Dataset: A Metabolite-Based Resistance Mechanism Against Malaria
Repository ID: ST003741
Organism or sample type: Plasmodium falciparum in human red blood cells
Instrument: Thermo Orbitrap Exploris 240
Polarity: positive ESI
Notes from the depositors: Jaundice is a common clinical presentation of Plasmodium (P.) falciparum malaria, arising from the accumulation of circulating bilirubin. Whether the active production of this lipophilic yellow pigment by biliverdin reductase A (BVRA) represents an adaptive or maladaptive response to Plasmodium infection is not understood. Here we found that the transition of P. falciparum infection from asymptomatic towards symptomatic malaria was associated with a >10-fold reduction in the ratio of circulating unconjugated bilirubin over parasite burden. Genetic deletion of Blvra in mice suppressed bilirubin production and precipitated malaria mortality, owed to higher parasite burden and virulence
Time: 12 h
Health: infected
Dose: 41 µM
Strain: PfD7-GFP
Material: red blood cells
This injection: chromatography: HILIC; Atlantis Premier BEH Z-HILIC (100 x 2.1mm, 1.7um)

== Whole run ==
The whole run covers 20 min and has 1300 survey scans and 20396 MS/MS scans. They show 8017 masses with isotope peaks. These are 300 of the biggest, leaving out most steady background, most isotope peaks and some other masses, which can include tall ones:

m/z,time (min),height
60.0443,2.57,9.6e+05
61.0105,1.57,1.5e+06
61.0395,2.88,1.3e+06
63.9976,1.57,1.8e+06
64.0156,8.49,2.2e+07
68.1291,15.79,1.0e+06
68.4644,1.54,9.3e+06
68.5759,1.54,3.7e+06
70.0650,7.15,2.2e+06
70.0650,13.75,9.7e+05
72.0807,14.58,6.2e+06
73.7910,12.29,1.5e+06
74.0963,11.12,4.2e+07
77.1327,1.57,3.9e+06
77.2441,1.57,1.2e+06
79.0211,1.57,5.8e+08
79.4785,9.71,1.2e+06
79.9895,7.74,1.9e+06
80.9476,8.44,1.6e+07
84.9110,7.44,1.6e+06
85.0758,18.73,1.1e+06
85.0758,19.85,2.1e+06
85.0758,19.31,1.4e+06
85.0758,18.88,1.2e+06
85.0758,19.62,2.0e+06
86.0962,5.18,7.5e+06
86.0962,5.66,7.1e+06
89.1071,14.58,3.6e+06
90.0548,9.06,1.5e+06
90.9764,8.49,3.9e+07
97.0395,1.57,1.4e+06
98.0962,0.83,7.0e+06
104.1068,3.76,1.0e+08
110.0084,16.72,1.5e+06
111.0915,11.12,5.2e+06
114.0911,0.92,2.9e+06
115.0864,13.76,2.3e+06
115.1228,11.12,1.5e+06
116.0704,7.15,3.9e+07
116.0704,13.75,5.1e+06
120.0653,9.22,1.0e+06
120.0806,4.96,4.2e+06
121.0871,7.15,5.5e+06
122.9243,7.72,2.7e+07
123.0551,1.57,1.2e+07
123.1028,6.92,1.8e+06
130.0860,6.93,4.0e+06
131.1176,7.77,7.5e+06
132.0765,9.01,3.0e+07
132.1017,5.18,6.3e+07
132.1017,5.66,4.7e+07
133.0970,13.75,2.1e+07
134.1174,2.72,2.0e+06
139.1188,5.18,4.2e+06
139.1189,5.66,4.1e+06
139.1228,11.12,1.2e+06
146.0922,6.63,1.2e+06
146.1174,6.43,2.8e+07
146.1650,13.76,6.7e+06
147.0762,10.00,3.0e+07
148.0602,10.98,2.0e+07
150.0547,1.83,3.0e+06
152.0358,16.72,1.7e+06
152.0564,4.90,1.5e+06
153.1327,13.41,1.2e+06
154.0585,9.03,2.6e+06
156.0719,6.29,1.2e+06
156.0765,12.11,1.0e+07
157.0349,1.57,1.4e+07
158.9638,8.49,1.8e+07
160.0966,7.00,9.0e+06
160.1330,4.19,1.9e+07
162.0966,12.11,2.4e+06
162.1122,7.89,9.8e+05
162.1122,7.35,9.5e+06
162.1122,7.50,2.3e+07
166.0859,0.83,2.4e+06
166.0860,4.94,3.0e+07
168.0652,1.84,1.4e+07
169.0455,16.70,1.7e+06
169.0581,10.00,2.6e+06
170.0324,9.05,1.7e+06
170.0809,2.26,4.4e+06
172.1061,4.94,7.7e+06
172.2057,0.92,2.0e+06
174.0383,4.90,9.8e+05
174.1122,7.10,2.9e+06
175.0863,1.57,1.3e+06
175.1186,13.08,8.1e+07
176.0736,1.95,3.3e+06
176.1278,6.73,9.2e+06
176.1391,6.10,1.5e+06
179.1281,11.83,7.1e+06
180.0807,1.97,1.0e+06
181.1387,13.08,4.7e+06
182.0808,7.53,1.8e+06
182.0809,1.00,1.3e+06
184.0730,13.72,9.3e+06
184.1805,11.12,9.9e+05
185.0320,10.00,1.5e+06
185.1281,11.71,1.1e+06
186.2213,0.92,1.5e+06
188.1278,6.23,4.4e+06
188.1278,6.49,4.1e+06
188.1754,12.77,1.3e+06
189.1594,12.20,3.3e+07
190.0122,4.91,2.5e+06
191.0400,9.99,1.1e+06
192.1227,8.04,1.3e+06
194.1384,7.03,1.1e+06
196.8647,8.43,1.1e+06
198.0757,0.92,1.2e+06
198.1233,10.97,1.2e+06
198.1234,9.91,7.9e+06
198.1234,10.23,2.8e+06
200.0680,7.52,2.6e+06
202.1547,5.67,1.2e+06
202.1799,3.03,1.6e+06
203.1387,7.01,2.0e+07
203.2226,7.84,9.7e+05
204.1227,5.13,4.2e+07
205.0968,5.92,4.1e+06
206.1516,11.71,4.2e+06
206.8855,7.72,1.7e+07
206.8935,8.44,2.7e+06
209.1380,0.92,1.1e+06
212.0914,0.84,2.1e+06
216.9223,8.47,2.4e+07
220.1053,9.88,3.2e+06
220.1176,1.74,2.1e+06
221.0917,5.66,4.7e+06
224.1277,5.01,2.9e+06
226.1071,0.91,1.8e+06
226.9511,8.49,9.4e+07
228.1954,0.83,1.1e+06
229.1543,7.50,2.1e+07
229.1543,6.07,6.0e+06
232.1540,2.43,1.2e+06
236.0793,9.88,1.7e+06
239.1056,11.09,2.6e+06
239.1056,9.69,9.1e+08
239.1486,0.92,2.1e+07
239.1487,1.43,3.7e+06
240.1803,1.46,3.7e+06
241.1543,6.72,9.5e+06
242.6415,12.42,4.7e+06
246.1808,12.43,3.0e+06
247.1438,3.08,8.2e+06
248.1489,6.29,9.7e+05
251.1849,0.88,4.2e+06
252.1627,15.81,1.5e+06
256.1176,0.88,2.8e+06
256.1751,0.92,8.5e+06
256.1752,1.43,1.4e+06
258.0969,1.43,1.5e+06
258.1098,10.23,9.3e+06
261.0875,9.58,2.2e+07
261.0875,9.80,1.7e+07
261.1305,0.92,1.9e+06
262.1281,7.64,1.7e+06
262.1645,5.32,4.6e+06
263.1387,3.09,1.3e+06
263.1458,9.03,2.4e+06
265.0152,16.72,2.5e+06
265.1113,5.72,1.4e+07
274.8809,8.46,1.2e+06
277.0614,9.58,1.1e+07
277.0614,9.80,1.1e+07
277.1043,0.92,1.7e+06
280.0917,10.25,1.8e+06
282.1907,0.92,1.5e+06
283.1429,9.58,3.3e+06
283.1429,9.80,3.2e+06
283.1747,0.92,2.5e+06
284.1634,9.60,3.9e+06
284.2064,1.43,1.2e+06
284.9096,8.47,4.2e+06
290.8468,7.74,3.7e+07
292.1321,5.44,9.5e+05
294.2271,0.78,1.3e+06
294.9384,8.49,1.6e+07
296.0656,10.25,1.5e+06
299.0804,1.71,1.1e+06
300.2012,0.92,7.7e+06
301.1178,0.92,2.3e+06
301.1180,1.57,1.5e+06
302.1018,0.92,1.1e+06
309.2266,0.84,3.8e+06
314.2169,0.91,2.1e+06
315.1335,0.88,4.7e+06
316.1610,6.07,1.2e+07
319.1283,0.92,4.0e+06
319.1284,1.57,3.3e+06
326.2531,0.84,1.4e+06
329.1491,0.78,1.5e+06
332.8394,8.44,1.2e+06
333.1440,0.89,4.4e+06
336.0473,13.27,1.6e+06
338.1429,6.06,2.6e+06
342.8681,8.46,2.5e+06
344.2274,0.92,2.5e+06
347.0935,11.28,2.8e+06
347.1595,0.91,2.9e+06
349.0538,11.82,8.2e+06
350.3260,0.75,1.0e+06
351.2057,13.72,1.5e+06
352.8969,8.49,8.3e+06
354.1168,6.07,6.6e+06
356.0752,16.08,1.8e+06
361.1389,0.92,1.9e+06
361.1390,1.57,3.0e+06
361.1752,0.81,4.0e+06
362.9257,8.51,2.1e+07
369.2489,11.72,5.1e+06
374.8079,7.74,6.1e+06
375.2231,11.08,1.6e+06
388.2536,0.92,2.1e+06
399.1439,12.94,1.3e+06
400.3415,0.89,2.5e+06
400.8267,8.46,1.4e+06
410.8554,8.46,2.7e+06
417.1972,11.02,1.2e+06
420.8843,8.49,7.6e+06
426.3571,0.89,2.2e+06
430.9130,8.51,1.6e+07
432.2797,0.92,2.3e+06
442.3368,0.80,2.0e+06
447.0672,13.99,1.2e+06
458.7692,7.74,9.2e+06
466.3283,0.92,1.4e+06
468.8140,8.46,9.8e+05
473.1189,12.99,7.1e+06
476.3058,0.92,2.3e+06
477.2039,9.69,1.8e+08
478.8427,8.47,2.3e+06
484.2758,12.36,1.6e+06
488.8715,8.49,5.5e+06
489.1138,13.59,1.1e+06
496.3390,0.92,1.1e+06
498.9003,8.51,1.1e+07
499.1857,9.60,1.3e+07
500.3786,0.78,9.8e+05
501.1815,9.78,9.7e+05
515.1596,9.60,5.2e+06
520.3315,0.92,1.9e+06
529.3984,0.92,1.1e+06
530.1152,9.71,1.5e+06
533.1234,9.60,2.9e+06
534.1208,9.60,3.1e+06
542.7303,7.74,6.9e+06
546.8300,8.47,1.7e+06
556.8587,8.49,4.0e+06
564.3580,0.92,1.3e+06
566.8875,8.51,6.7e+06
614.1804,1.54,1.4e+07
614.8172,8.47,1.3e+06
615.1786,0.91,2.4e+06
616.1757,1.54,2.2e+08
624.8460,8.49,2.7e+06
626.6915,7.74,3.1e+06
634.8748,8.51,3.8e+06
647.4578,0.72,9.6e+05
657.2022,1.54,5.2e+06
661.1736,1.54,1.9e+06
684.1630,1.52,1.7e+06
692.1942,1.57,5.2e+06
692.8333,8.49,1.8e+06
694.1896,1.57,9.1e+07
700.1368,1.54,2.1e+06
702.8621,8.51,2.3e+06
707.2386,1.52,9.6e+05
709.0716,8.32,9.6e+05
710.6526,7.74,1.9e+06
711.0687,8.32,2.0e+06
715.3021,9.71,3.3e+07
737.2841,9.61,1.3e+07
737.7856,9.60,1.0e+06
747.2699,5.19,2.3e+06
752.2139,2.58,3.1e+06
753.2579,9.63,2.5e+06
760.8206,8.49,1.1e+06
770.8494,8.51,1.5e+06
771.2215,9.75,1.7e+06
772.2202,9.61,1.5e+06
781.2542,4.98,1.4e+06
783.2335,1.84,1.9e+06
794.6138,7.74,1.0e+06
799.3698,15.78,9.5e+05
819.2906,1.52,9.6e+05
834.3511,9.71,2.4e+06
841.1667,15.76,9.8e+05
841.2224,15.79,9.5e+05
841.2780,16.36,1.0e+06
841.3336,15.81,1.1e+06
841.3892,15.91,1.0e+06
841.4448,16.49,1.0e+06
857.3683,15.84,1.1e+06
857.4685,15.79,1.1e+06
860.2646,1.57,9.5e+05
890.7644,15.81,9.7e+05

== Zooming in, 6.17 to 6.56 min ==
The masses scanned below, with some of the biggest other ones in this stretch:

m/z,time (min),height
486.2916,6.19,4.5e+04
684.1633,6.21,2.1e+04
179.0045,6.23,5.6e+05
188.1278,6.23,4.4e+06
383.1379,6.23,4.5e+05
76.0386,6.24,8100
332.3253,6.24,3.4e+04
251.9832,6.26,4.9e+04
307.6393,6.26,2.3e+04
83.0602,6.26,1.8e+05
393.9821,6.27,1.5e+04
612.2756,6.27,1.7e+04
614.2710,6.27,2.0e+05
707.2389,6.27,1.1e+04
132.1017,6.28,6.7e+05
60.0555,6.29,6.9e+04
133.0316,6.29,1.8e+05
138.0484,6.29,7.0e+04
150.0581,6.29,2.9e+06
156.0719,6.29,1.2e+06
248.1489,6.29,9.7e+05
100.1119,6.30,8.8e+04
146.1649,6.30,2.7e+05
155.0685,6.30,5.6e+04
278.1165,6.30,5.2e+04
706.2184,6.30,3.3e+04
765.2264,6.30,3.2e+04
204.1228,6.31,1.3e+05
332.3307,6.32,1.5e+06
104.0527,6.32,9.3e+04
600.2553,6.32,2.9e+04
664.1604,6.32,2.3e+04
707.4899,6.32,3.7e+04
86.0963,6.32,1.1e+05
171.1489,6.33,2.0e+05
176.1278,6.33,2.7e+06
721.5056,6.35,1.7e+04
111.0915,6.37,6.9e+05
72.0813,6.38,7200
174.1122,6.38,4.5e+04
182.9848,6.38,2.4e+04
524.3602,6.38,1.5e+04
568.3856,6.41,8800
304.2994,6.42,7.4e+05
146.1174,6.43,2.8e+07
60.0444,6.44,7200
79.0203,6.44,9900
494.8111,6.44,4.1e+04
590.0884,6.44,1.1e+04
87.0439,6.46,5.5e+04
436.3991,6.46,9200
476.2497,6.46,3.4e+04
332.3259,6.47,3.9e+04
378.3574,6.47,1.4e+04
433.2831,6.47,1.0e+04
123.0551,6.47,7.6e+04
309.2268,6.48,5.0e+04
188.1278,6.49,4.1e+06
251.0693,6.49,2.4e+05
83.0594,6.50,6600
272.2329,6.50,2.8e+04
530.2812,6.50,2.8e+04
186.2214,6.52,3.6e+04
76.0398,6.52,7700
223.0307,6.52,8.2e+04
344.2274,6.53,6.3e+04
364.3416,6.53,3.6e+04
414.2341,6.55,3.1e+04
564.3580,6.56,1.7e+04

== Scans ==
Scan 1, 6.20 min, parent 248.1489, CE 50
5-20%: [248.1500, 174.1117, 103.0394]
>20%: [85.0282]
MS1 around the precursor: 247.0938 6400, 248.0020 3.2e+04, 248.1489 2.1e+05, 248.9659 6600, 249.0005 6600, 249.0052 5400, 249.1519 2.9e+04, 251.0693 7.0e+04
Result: The ion is C11H22NO5+. (p = 0.96).
Assigned peaks:
  248.1500 = C11H22NO5+ (precursor)
  174.1117 = C8H16NO3+ (loss of C3H6O2)
  103.0394 = C4H7O3+
  85.0282 = C4H5O2+

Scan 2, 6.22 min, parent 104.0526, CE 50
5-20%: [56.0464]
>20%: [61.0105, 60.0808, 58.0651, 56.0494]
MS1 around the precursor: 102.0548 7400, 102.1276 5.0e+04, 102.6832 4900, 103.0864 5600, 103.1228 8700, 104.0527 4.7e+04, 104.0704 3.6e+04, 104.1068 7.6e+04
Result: The ion is C4H10NS+. May be an in-source fragment. (p = 1.00).
Assigned peaks:
  61.0105 = C2H5S+ (loss of C2H5N)
  60.0808 = C3H10N+ (loss of CS)
  58.0651 = C3H8N+ (loss of CH2S)
  56.0494 = C3H6N+ (loss of CH4S)

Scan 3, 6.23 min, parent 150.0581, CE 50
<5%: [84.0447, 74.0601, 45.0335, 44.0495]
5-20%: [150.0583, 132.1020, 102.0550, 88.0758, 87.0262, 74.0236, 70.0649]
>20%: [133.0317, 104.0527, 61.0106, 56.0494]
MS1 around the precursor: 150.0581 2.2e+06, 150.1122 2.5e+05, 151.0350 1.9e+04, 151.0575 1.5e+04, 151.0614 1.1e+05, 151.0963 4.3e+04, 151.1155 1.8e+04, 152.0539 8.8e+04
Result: [M+H]+, C5H11NO2S, CSCCC(N)C(=O)O, Methionine [level 2]. Belongs to Organic acids and derivatives > Carboxylic acids and derivatives.
Assigned peaks:
  150.0583 = C5H12NO2S+ (precursor)
  133.0317 = C5H9O2S+ (loss of NH3)
  104.0527 = C4H10NS+ (loss of CH2O2)
  102.0550 = C4H8NO2+ (loss of CH4S)
  87.0262 = C4H7S+ (loss of CH5NO2)
  84.0447 = C4H6NO+
  74.0601 = C3H8NO+ (loss of C2H4OS)
  74.0236 = C2H4NO2+ (loss of C3H8S)
  61.0106 = C2H5S+ (loss of C3H7NO2)
  56.0494 = C3H6N+ (loss of C2H6O2S)

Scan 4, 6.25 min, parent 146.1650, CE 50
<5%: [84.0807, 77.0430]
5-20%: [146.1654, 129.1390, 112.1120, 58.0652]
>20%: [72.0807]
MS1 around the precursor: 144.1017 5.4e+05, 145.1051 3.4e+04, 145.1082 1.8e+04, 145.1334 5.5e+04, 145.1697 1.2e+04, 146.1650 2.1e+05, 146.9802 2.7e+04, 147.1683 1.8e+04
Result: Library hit: spermidine; C7H19N3; [M+H]+; NCCCCNCCCN.
Assigned peaks:
  146.1654 = C7H20N3+ (precursor)
  129.1390 = C7H17N2+ (loss of NH3)
  72.0807 = C4H10N+ (*CCCCN)
  58.0652 = C3H8N+ (loss of C4H12N2)

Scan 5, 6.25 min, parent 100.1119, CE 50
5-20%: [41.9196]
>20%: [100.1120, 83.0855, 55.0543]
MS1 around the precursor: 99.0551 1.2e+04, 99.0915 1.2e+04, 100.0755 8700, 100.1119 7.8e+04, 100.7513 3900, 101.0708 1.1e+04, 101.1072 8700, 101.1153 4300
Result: The ion is C6H14N+. (p = 1.00).
Assigned peaks:
  100.1120 = C6H14N+ (precursor)
  83.0855 = C6H11+ (loss of NH3)
  55.0543 = C4H7+ (loss of C2H7N)

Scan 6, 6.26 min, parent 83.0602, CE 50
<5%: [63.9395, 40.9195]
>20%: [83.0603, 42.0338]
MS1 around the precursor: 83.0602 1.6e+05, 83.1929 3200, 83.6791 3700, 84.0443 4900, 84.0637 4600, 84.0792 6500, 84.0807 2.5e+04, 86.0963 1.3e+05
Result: The ion is C4H7N2+. (p = 1.00).
Assigned peaks:
  83.0603 = C4H7N2+ (precursor)
  42.0338 = C2H4N+ (loss of C2H3N)

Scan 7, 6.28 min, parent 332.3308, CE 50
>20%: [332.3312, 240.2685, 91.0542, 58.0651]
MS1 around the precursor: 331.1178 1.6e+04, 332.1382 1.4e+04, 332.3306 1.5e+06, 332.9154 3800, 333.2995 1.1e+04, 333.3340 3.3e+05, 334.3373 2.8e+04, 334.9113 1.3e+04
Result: The ion is C23H42N+. (p = 1.00). Class: Benzene and substituted derivatives.
Assigned peaks:
  332.3312 = C23H42N+ (precursor)
  240.2685 = C16H34N+ (loss of C7H8)
  91.0542 = C7H7+
  58.0651 = C3H8N+

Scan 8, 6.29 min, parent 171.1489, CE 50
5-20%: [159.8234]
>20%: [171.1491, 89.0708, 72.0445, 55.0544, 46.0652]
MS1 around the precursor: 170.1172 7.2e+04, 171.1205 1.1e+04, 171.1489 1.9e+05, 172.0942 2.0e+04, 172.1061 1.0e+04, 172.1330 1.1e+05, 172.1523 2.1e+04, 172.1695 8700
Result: 3-Cyclohexyl-1,1-dimethylurea, CN(C)C(=O)NC1CCCCC1; C9H18N2O, [M+H]+. No standard was run. (p = 0.91). Class: Organic carbonic acids and derivatives.
Assigned peaks:
  171.1491 = C9H19N2O+ (precursor)
  89.0708 = C3H9N2O+ (loss of C6H10)
  72.0445 = C3H6NO+ (loss of C6H13N)
  55.0544 = C4H7+
  46.0652 = C2H8N+
Chance of each structure for C9H18N2O [M+H]+:
  0.91 3-Cyclohexyl-1,1-dimethylurea, CN(C)C(=O)NC1CCCCC1
  0.09 something else

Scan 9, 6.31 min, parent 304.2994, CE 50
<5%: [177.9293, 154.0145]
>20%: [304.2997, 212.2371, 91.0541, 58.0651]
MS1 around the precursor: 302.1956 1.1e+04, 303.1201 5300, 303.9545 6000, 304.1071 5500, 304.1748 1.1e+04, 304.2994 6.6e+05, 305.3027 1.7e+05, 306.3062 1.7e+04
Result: The ion is C21H38N+. (p = 1.00). Class: Benzene and substituted derivatives.
Assigned peaks:
  304.2997 = C21H38N+ (precursor)
  212.2371 = C14H30N+ (loss of C7H8)
  91.0541 = C7H7+
  58.0651 = C3H8N+

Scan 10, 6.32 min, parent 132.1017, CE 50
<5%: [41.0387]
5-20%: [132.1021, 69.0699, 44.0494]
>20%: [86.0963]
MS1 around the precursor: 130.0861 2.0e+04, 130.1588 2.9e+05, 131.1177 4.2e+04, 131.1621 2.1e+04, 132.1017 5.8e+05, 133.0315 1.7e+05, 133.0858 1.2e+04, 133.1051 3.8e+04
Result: Level 3: C6H13NO2 | [M+H]+ | Leucine or isomer | CC(C)CC(N)C(=O)O The isomer Norleucine (CCCCC(N)C(=O)O) fits about as well. Belongs to Organic acids and derivatives / Carboxylic acids and derivatives.
Assigned peaks:
  132.1021 = C6H14NO2+ (precursor)
  86.0963 = C5H12N+ (loss of CH2O2)
  69.0699 = C5H9+ (loss of CH5NO2)
  44.0494 = C2H6N+ (loss of C4H8O2)
  41.0387 = C3H5+ (loss of C3H9NO2)

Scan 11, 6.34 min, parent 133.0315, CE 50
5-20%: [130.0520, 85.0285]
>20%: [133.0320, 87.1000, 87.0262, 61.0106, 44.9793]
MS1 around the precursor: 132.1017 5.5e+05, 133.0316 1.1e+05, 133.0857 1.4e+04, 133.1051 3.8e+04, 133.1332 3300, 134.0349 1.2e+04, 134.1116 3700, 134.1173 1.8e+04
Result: Comes out with scan 3, and together they fit one molecule, C5H11NO2S, as [M+H]+ there and [M+H-NH3]+ here. So this ion is probably C5H9O2S+.
Assigned peaks:
  133.0320 = C5H9O2S+ (precursor)
  87.0262 = C4H7S+ (loss of CH2O2)
  85.0285 = C4H5O2+ (loss of CH4S)
  61.0106 = C2H5S+ (loss of C3H4O2)
  44.9793 = CHS+ (loss of C4H8O2)

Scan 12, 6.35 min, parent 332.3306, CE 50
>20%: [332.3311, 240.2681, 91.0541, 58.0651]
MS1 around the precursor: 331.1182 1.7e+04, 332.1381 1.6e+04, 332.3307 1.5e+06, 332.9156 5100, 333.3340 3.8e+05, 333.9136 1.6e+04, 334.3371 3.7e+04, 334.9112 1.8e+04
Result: The ion is C23H42N+. (p = 1.00). Class: Benzene and substituted derivatives.
Assigned peaks:
  332.3311 = C23H42N+ (precursor)
  240.2681 = C16H34N+ (loss of C7H8)
  91.0541 = C7H7+
  58.0651 = C3H8N+

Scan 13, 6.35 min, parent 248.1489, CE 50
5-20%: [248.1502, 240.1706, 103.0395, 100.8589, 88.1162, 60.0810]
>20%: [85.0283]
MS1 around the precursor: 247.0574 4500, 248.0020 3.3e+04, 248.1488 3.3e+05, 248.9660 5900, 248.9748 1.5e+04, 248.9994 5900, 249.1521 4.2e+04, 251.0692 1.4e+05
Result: CAR 4:0;O, C11H21NO5, [M+H]+; acylcarnitine by its class-specific fragments.
Assigned peaks:
  248.1502 = C11H22NO5+ (precursor)
  103.0395 = C4H7O3+
  85.0283 = C4H5O2+
  60.0810 = C3H10N+

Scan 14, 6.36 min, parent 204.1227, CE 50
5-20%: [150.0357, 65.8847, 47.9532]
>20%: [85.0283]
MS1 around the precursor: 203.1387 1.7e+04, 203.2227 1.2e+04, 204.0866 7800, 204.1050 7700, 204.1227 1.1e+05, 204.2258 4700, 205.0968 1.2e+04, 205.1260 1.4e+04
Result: The ion is C9H18NO4+. (p = 1.00).
Assigned peaks:
  85.0283 = C4H5O2+

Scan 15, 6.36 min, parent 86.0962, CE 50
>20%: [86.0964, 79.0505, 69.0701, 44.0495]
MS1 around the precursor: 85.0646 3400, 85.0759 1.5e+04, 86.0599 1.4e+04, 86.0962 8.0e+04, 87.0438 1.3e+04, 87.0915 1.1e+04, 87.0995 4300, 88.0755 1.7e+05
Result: The ion is C5H12N+. May be an in-source fragment. (p = 1.00).
Assigned peaks:
  86.0964 = C5H12N+ (precursor)
  69.0701 = C5H9+ (loss of NH3)
  44.0495 = C2H6N+ (loss of C3H6)

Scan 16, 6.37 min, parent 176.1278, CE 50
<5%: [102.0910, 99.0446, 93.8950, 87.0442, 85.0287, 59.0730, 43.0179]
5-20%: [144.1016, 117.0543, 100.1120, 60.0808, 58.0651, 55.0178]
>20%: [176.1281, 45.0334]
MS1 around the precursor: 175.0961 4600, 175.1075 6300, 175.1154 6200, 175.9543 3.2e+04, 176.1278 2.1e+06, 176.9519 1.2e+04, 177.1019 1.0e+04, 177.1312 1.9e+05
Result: The ion is C8H18NO3+. (p = 0.99).
Assigned peaks:
  176.1281 = C8H18NO3+ (precursor)
  144.1016 = C7H14NO2+ (loss of CH4O)
  117.0543 = C5H9O3+ (loss of C3H9N)
  102.0910 = C5H12NO+ (loss of C3H6O2)
  100.1120 = C6H14N+ (loss of C2H4O3)
  99.0446 = C5H7O2+
  87.0442 = C4H7O2+ (loss of C4H11NO)
  85.0287 = C4H5O2+
  60.0808 = C3H10N+
  58.0651 = C3H8N+
  55.0178 = C3H3O+
  45.0334 = C2H5O+
  43.0179 = C2H3O+

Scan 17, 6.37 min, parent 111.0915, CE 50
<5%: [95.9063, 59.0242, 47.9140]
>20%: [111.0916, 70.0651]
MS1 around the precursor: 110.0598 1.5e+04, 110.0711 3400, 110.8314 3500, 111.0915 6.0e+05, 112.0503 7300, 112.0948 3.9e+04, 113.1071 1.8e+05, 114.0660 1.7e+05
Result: The ion is C6H11N2+. (p = 0.99).
Assigned peaks:
  111.0916 = C6H11N2+ (precursor)
  70.0651 = C4H8N+ (loss of C2H3N)

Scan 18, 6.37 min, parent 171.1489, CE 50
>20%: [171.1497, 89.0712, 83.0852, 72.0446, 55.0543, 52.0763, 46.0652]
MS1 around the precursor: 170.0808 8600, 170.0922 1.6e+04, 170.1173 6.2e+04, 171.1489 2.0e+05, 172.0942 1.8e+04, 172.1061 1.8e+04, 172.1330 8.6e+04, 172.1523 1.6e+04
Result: 3-Cyclohexyl-1,1-dimethylurea, CN(C)C(=O)NC1CCCCC1; C9H18N2O, [M+H]+. No standard was run. (p = 0.92).
Assigned peaks:
  171.1497 = C9H19N2O+ (precursor)
  89.0712 = C3H9N2O+ (loss of C6H10)
  83.0852 = C6H11+ (*C1CCCCC1)
  72.0446 = C3H6NO+ (loss of C6H13N)
  55.0543 = C4H7+
  46.0652 = C2H8N+
Chance of each structure for C9H18N2O [M+H]+:
  0.92 3-Cyclohexyl-1,1-dimethylurea, CN(C)C(=O)NC1CCCCC1
  0.08 something else

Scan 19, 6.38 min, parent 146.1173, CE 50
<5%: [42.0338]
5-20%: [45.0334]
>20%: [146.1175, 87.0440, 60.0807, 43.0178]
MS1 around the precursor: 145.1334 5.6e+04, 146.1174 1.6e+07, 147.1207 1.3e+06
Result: The ion is C7H16NO2+. (p = 1.00).
Assigned peaks:
  146.1175 = C7H16NO2+ (precursor)
  87.0440 = C4H7O2+ (loss of C3H9N)
  60.0807 = C3H10N+ (loss of C4H6O2)
  45.0334 = C2H5O+
  43.0178 = C2H3O+

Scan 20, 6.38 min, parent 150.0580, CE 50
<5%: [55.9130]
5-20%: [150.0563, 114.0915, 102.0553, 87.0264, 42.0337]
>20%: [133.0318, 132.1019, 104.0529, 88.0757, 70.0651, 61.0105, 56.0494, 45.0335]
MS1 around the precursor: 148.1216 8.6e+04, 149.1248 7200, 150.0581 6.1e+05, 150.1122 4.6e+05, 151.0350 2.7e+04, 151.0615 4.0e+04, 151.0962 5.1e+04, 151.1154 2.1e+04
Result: Methionine, CSCCC(N)C(=O)O; C5H11NO2S, [M+H]+. No standard was run. (p = 0.93). Class: Carboxylic acids and derivatives.
Assigned peaks:
  133.0318 = C5H9O2S+ (loss of NH3)
  104.0529 = C4H10NS+ (loss of CH2O2)
  102.0553 = C4H8NO2+ (loss of CH4S)
  88.0757 = C4H10NO+ (loss of CH2OS)
  87.0264 = C4H7S+ (loss of CH5NO2)
  70.0651 = C4H8N+ (loss of CH4O2S)
  61.0105 = C2H5S+ (loss of C3H7NO2)
  56.0494 = C3H6N+ (loss of C2H6O2S)
  45.0335 = C2H5O+
  42.0337 = C2H4N+
Chance of each structure for C5H11NO2S [M+H]+:
  0.93 Methionine, CSCCC(N)C(=O)O
  0.07 something else

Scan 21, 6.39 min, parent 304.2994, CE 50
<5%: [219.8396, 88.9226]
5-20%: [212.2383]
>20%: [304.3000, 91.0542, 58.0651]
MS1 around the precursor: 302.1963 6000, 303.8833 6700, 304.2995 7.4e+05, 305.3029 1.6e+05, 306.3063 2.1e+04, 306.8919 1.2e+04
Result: Benzododecinium, CCCCCCCCCCCC[N+](C)(C)Cc1ccccc1 or a close isomer (C21H38N, [M]+). (p = 0.97). Class: Benzene and substituted derivatives.
Assigned peaks:
  304.3000 = C21H38N+ (precursor)
  91.0542 = C7H7+
  58.0651 = C3H8N+

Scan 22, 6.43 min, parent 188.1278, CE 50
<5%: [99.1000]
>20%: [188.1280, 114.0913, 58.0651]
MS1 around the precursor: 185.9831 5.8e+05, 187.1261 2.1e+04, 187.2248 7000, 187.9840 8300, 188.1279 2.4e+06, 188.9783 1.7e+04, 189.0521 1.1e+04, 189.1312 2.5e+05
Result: Ion C9H18NO3+, likely [M+H]+ of C9H17NO3; structure open. (p = 0.90).
Assigned peaks:
  188.1280 = C9H18NO3+ (precursor)
  114.0913 = C6H12NO+ (loss of C3H6O2)
  58.0651 = C3H8N+
Chance of each structure:
  0.15 (4,4-dimethylmorpholin-4-ium-2-yl) propanoate, CCC(=O)OC1C[N+](C)(C)CCO1 as [M]+
  0.05 ethyl 2-(cyclopropylamino)-3-methoxypropanoate, CCOC(=O)C(COC)NC1CC1 as [M+H]+
  0.80 something else

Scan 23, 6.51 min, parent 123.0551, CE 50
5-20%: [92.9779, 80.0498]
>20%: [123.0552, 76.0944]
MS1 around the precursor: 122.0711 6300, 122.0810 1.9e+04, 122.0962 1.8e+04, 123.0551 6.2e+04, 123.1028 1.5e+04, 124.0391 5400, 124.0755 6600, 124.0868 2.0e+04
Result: Ion formula probably C6H7N2O+.

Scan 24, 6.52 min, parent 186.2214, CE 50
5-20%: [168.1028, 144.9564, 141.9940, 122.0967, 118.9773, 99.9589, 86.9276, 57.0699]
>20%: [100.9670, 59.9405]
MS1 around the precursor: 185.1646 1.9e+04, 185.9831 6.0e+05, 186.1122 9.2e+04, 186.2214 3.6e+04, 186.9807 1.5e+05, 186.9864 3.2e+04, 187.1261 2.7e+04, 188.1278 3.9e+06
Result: The ion is C12H28N+. A better scan would help confirm this. Some main peaks are unassigned, so the spectrum may be mixed. The spectrum may be mixed.

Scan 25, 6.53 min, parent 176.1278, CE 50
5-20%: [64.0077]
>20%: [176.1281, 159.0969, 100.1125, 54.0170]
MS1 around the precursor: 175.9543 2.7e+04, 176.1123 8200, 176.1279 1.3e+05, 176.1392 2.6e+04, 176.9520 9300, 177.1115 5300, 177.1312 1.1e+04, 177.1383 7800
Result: The ion is C8H18NO3+.

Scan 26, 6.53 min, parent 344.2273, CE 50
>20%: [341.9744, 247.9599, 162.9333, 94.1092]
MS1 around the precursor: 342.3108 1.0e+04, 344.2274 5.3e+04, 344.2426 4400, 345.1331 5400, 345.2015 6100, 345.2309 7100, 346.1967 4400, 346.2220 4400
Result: Ion formula probably C14H34NO8+. A better scan would help confirm this. Some main peaks are unassigned, so the spectrum may be mixed.

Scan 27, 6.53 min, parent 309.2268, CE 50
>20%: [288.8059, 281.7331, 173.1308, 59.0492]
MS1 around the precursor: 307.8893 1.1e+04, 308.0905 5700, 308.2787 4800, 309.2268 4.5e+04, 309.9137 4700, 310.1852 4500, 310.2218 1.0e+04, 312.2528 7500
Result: Ion formula probably C15H33O6+. Some main peaks are unassigned, so the spectrum may be mixed.

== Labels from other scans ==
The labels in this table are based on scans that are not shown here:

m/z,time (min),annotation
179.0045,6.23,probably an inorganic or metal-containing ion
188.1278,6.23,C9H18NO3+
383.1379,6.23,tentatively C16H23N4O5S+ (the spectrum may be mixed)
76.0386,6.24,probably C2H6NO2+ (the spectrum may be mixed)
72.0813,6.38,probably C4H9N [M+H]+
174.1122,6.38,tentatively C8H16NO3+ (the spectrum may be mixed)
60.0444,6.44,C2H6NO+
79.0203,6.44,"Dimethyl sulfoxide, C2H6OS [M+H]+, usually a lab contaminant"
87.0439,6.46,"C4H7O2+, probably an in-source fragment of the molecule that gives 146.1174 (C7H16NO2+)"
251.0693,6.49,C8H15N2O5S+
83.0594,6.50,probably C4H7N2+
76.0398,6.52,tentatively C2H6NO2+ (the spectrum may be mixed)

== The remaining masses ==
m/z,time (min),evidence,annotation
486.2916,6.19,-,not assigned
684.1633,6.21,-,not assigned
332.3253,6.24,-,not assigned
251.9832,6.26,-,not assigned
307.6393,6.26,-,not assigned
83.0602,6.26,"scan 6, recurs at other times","C4H7N2+ (perhaps background, or a peak's tail)"
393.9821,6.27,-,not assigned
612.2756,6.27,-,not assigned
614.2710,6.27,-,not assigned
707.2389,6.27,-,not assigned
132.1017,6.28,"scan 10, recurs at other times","tentatively Leucine or an isomer, C6H13NO2 [M+H]+ (perhaps background, or a peak's tail)"
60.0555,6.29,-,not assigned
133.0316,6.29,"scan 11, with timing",probably [M+H-NH3]+ of the molecule that gives 150.0581 (putatively Methionine)
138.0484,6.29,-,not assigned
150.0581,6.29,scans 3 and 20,"putatively Methionine, C5H11NO2S [M+H]+"
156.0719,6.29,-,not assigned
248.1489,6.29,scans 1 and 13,"CAR 4:0;O, C11H21NO5 [M+H]+"
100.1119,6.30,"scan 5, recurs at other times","C6H14N+ (perhaps background, or a peak's tail)"
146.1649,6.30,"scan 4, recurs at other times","putatively spermidine, C7H19N3 [M+H]+ (perhaps background, or a peak's tail)"
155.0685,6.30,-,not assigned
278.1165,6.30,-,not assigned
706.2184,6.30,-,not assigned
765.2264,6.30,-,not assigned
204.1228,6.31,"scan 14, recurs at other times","C9H18NO4+ (perhaps background, or a peak's tail)"
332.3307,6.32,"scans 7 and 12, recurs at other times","C23H42N+ (perhaps background, or a peak's tail)"
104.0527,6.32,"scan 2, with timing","C4H10NS+, probably an in-source fragment of the molecule that gives 150.0581 (putatively Methionine)"
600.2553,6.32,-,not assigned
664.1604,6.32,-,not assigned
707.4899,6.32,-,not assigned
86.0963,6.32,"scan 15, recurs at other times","C5H12N+ (perhaps background, or a peak's tail)"
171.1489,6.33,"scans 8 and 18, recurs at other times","3-Cyclohexyl-1,1-dimethylurea, C9H18N2O [M+H]+ (perhaps background, or a peak's tail)"
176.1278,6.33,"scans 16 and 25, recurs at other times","C8H18NO3+ (perhaps background, or a peak's tail)"
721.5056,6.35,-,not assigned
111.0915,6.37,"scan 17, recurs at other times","C6H11N2+ (perhaps background, or a peak's tail)"
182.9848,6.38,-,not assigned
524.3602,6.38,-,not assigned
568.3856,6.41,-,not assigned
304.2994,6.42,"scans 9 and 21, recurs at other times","Benzododecinium or an isomer, C21H38N [M]+, usually a lab contaminant (perhaps background, or a peak's tail)"
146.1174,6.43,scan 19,C7H16NO2+
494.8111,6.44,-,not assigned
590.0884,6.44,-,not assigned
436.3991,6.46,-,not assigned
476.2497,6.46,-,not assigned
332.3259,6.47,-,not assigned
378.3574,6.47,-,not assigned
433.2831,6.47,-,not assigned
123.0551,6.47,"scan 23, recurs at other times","tentatively C6H7N2O+ (perhaps background, or a peak's tail)"
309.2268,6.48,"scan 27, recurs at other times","tentatively C15H33O6+ (the spectrum may be mixed) (perhaps background, or a peak's tail)"
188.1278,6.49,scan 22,probably C9H17NO3 [M+H]+
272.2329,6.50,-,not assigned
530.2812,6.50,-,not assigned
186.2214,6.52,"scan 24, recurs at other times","probably C12H28N+ (the spectrum may be mixed) (perhaps background, or a peak's tail)"
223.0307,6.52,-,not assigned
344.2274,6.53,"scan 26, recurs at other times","tentatively C14H34NO8+ (the spectrum may be mixed) (perhaps background, or a peak's tail)"
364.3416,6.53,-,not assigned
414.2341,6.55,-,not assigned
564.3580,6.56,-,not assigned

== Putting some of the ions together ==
- At 6.29 min, 3 masses probably come from one molecule, putatively Methionine (C5H11NO2S): 150.0581 [M+H]+, 133.0316 [M+H-NH3]+ and 104.0527 fragment.